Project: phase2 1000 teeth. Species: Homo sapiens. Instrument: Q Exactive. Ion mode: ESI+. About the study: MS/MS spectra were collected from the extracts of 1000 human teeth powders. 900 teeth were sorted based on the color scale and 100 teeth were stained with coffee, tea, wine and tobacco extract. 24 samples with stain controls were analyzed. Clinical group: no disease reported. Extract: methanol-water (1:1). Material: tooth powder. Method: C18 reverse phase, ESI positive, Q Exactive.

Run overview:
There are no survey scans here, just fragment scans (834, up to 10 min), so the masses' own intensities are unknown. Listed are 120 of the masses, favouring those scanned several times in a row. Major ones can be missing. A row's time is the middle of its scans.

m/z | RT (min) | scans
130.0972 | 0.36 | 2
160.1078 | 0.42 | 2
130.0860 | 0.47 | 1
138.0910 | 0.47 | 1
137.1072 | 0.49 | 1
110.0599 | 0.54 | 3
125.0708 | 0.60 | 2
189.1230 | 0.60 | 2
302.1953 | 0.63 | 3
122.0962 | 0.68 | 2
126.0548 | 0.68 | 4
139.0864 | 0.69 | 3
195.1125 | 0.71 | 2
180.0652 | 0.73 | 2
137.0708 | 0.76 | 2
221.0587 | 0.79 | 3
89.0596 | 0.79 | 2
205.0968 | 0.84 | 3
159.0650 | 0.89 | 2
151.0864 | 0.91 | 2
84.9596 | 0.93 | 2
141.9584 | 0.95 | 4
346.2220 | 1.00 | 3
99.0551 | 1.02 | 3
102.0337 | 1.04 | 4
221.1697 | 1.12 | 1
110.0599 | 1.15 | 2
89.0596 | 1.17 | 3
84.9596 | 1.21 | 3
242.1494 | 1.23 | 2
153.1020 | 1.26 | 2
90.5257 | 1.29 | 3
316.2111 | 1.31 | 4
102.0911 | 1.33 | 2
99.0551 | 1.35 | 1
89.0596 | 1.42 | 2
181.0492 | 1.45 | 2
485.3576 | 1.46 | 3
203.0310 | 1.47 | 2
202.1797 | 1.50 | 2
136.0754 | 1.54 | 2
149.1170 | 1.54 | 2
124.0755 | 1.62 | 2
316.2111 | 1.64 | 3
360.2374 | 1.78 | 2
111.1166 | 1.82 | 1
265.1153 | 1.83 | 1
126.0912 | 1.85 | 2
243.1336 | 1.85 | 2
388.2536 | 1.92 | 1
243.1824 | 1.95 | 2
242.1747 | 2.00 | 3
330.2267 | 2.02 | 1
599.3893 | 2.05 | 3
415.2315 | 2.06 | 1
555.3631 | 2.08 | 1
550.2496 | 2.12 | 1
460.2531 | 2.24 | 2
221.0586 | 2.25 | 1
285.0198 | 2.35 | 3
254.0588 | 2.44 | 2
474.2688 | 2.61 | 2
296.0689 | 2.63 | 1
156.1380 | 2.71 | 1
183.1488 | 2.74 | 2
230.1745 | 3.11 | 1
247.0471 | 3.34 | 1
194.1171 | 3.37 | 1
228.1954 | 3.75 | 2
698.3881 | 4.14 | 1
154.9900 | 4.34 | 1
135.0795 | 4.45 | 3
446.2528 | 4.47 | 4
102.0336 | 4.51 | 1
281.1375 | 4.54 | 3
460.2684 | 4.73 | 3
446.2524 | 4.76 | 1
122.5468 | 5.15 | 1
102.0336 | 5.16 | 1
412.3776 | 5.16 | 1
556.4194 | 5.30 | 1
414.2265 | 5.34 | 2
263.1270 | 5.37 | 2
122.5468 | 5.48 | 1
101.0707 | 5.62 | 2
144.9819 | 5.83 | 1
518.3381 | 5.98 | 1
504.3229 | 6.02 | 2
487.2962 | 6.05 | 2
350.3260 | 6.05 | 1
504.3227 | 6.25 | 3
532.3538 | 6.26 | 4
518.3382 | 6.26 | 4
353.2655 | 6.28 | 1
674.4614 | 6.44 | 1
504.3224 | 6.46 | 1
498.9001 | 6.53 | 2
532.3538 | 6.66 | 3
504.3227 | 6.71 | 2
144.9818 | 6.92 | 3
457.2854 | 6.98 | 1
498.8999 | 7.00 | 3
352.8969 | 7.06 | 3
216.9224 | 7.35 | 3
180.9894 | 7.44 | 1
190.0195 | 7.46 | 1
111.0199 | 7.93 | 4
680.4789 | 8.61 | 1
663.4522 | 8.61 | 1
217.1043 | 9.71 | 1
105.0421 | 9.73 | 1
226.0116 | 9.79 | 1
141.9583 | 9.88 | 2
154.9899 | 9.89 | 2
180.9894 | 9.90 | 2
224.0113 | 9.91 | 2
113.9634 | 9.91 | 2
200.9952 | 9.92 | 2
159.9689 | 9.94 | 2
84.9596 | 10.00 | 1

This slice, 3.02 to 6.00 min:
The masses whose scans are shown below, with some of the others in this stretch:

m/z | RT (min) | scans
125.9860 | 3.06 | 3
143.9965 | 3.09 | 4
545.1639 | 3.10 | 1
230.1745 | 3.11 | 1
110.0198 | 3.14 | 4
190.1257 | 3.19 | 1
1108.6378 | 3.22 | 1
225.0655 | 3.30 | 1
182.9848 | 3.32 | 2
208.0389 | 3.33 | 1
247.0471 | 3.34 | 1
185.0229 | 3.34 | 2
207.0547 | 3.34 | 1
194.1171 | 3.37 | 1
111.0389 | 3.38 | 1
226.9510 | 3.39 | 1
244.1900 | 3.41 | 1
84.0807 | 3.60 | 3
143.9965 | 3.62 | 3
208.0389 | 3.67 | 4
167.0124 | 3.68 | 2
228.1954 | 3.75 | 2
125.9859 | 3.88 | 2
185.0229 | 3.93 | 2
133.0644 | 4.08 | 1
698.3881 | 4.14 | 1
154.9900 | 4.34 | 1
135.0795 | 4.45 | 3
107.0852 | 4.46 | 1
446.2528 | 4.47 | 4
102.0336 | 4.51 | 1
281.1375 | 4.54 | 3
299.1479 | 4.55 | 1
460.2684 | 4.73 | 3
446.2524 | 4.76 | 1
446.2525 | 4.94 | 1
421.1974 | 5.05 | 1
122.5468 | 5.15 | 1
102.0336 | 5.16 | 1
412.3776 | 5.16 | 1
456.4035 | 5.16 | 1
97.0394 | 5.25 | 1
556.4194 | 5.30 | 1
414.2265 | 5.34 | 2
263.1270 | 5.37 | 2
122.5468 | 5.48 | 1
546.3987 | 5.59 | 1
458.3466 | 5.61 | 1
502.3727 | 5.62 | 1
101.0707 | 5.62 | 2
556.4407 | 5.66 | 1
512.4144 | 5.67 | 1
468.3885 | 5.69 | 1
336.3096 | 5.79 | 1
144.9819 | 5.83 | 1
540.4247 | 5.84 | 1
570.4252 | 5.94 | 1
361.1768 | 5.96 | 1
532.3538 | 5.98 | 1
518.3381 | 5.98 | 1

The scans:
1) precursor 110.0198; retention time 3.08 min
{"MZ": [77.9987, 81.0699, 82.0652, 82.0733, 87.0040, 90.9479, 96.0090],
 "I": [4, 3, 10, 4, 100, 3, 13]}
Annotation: Reads as inorganic or metal-containing ion. A better scan would help confirm this.

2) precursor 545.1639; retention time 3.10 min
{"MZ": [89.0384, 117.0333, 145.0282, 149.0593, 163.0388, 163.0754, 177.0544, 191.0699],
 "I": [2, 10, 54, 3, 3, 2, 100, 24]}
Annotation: Ion C27H29O12+, likely [M+H]+ of C27H28O12; structure open. Class: Organooxygen compounds.
Fragment ions: 117.0333 = C8H5O+; 145.0282 = C9H5O2+; 177.0544 = C10H9O3+; 191.0699 = C11H11O3+
Ranked candidates for C27H28O12 [M+H]+: 0.22 COc1ccc(C=CC(=O)OC2CC(O)(C(=O)O)CC(O)C2OC(=O)C=Cc2ccc(O)c(OC)c2)cc1O; 0.06 4,5-Diferuloylquinic acid, COc1cc(C=CC(=O)OC2CC(O)(C(=O)O)CC(O)C2OC(=O)C=Cc2ccc(O)c(OC)c2)ccc1O; 0.03 3,5-Diferuloylquinic acid, COc1cc(C=CC(=O)OC2CC(O)(C(=O)O)CC(OC(=O)C=Cc3ccc(O)c(OC)c3)C2O)ccc1O; 0.69 not listed

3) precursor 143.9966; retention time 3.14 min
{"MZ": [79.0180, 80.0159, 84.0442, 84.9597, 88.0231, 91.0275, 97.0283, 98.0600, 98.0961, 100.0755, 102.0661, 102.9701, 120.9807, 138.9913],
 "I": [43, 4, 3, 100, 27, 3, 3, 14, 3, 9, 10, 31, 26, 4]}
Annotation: Reads as calcium adduct ion (CaC3H6NO3+).

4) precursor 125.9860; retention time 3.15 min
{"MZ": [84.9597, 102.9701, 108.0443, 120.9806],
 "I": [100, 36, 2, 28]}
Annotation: Reads as calcium adduct ion (CaC3H4NO2+).

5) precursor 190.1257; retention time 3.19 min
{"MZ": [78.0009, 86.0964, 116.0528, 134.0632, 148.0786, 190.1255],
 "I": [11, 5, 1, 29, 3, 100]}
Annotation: Ion C9H20NOS+, likely [M+H]+ of C9H19NOS; structure open.
Fragment ions: 78.0009 = CH4NOS+; 86.0964 = C5H12N+; 134.0632 = C5H12NOS+ (C4H8 lost); 148.0786 = C6H14NOS+ (C3H6 lost); 190.1255 = C9H20NOS+ precursor

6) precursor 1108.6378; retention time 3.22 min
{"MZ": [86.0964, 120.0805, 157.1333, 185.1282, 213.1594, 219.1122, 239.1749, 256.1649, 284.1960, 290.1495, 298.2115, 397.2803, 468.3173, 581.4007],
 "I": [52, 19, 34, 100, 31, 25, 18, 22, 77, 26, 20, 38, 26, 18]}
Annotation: Fragments with one fitting formula: 157.1333 C8H17N2O+, 120.0805 C8H10N+, 86.0964 C5H12N+. No formula scored well. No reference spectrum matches.

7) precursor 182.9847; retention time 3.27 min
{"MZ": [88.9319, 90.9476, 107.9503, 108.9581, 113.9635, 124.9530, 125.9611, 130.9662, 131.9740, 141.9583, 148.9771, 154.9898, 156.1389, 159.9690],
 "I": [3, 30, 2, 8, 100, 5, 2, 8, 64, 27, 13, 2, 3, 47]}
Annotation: Reads as inorganic or metal-containing ion.

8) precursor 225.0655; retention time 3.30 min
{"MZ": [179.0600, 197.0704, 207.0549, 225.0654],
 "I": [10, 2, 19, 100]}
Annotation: Likely phenazine-1-carboxylic acid, O=C(O)c1cccc2nc3ccccc3nc12 (C13H8N2O2, [M+H]+). Class: Diazanaphthalenes.
Fragment ions: 179.0600 = C12H7N2+ (CH2O2 lost); 197.0704 = C12H9N2O+ (CO lost); 207.0549 = C13H7N2O+ (H2O lost); 225.0654 = C13H9N2O2+ precursor
Ranked candidates for C13H8N2O2 [M+H]+: 0.90 phenazine-1-carboxylic acid, O=C(O)c1cccc2nc3ccccc3nc12; 0.10 not listed

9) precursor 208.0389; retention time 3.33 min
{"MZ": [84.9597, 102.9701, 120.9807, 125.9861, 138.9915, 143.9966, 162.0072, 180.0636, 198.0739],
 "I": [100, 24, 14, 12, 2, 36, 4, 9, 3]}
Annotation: Reads as calcium adduct ion (CaC7H10N3O2+).

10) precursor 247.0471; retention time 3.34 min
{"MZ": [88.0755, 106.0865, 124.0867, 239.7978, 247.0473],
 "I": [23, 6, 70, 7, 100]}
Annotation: Comes out with scan 8, and the two masses fit one molecule, C13H8N2O2, as [M+H]+ there and [M+Na]+ here. The ion is then C13H8N2NaO2+.

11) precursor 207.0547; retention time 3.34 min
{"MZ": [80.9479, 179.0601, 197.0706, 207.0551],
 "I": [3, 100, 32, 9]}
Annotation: Comes out with scan 8, and together they fit one molecule, C13H8N2O2, as [M+H]+ there and [M+H-H2O]+ here. Likely phenazine-1-carboxylic acid, O=C(O)c1cccc2nc3ccccc3nc12 (C13H8N2O2, [M+H-H2O]+).
Fragment ions: 179.0601 = C12H7N2+ (CO lost); 207.0551 = C13H7N2O+ precursor
Ranked candidates for C13H8N2O2 [M+H-H2O]+: 0.88 phenazine-1-carboxylic acid, O=C(O)c1cccc2nc3ccccc3nc12; 0.12 not listed

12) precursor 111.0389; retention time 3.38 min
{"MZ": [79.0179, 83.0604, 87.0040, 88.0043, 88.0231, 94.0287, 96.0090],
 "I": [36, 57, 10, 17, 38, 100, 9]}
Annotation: No formula scored well. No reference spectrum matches.

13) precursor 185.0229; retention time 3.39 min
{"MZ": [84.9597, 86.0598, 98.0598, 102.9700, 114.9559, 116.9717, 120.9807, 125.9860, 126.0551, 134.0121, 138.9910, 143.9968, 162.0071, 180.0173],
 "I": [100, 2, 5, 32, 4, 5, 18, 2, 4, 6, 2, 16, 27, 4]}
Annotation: Reads as calcium adduct ion (CaC5H9N2O3+).

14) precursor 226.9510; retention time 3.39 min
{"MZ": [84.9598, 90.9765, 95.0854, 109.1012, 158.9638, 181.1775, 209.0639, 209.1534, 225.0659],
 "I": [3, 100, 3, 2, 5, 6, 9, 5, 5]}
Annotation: Reads as salt cluster ion.

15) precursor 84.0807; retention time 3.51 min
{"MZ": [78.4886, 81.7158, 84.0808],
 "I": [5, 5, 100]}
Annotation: Composition C5H10N+; not identified further. A better scan would help confirm this.

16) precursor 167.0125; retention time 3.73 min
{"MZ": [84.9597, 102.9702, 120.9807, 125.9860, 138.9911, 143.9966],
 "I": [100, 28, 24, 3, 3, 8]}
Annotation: Reads as inorganic or metal-containing ion.

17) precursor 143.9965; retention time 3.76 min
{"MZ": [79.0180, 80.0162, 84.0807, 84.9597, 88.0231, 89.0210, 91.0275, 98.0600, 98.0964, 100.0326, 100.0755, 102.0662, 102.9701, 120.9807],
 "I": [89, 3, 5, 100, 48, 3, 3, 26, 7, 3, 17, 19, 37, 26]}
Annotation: Reads as calcium adduct ion (CaC3H6NO3+).

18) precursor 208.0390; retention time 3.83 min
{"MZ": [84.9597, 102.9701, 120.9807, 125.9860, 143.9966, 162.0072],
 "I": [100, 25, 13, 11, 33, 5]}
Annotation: Reads as calcium adduct ion (CaC7H10N3O2+).

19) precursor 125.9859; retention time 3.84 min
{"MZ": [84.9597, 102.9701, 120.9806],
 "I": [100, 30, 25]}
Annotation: Reads as calcium adduct ion (CaC3H4NO2+).

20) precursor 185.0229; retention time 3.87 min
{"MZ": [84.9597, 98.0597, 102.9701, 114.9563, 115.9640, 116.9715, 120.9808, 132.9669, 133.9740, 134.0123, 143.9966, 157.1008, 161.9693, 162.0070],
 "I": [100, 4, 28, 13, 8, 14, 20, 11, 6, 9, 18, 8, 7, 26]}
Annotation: Reads as inorganic or metal-containing ion.

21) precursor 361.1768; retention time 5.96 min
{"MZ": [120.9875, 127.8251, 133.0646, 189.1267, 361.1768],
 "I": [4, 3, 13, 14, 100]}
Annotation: Tentative composition C22H26NaO3+.
Fragment ions: 133.0646 = C9H9O+; 189.1267 = C13H17O+; 361.1768 = C22H26NaO3+ precursor
Ranked candidates for C22H26O3 [M+Na]+: 0.14 COC(=O)C(C(=O)c1c(C)cc(C(C)(C)C)cc1C)c1ccccc1; 0.86 not listed

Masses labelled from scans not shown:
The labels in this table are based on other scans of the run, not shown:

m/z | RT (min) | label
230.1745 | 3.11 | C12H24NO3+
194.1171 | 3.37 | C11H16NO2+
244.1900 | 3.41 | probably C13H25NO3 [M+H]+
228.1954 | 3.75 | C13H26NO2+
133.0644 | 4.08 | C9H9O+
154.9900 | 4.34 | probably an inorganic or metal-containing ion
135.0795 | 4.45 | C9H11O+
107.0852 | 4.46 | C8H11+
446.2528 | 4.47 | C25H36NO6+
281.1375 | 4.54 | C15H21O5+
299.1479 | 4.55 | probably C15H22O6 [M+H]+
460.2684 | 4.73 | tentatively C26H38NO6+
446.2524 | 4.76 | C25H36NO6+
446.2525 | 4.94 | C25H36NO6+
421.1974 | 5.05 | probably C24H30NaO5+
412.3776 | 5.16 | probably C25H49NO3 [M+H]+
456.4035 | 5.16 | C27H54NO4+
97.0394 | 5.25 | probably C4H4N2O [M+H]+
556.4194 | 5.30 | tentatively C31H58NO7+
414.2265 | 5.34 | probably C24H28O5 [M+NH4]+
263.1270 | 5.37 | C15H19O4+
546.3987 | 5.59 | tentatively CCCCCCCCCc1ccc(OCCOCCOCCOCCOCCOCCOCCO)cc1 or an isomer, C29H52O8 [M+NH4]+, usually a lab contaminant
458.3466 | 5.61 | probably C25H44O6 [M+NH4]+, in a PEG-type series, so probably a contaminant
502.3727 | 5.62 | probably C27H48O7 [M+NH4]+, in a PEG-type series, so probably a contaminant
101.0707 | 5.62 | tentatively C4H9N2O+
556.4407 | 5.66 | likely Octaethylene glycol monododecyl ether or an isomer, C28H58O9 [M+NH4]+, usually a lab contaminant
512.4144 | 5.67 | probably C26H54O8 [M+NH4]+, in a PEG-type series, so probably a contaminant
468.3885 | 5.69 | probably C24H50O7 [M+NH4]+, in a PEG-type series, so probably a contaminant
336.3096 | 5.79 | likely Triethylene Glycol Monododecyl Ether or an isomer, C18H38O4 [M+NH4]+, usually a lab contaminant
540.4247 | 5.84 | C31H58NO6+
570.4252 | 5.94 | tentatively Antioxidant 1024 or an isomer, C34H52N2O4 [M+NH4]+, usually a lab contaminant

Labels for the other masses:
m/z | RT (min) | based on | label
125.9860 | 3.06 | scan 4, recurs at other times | probably a calcium adduct ion (perhaps background, or a peak's tail)
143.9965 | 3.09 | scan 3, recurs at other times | probably a calcium adduct ion (perhaps background, or a peak's tail)
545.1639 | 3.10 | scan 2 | probably C27H28O12 [M+H]+
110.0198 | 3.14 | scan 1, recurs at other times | probably an inorganic or metal-containing ion (perhaps background, or a peak's tail)
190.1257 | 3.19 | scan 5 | probably C9H19NOS [M+H]+
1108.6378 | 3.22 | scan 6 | not assigned
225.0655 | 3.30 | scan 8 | likely phenazine-1-carboxylic acid, C13H8N2O2 [M+H]+
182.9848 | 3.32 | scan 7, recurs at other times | probably an inorganic or metal-containing ion (perhaps background, or a peak's tail)
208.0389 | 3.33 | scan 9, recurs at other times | probably a calcium adduct ion (perhaps background, or a peak's tail)
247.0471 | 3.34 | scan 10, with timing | probably [M+Na]+ of the molecule that gives 225.0655 (likely phenazine-1-carboxylic acid)
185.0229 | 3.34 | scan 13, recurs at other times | probably a calcium adduct ion (perhaps background, or a peak's tail)
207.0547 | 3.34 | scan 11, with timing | probably [M+H-H2O]+ of the molecule that gives 225.0655 (likely phenazine-1-carboxylic acid)
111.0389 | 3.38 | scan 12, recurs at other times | not assigned (perhaps background, or a peak's tail)
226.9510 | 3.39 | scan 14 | probably a salt cluster ion
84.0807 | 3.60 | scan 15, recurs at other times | probably C5H10N+ (perhaps background, or a peak's tail)
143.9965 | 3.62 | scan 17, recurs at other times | probably a calcium adduct ion (perhaps background, or a peak's tail)
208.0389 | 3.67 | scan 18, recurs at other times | probably a calcium adduct ion (perhaps background, or a peak's tail)
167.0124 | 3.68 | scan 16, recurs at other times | probably an inorganic or metal-containing ion (perhaps background, or a peak's tail)
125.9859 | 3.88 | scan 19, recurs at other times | probably a calcium adduct ion (perhaps background, or a peak's tail)
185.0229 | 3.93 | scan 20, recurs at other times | probably an inorganic or metal-containing ion (perhaps background, or a peak's tail)
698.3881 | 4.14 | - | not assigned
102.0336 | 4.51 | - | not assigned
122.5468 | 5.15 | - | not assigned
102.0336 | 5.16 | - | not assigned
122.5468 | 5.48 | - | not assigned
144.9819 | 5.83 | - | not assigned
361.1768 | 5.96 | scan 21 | tentatively C22H26NaO3+
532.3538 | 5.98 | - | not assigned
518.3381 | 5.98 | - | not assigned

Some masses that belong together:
- At 3.30 min, 3 masses probably come from one molecule, likely phenazine-1-carboxylic acid (C13H8N2O2): 225.0655 [M+H]+, 247.0471 [M+Na]+ and 207.0547 [M+H-H2O]+.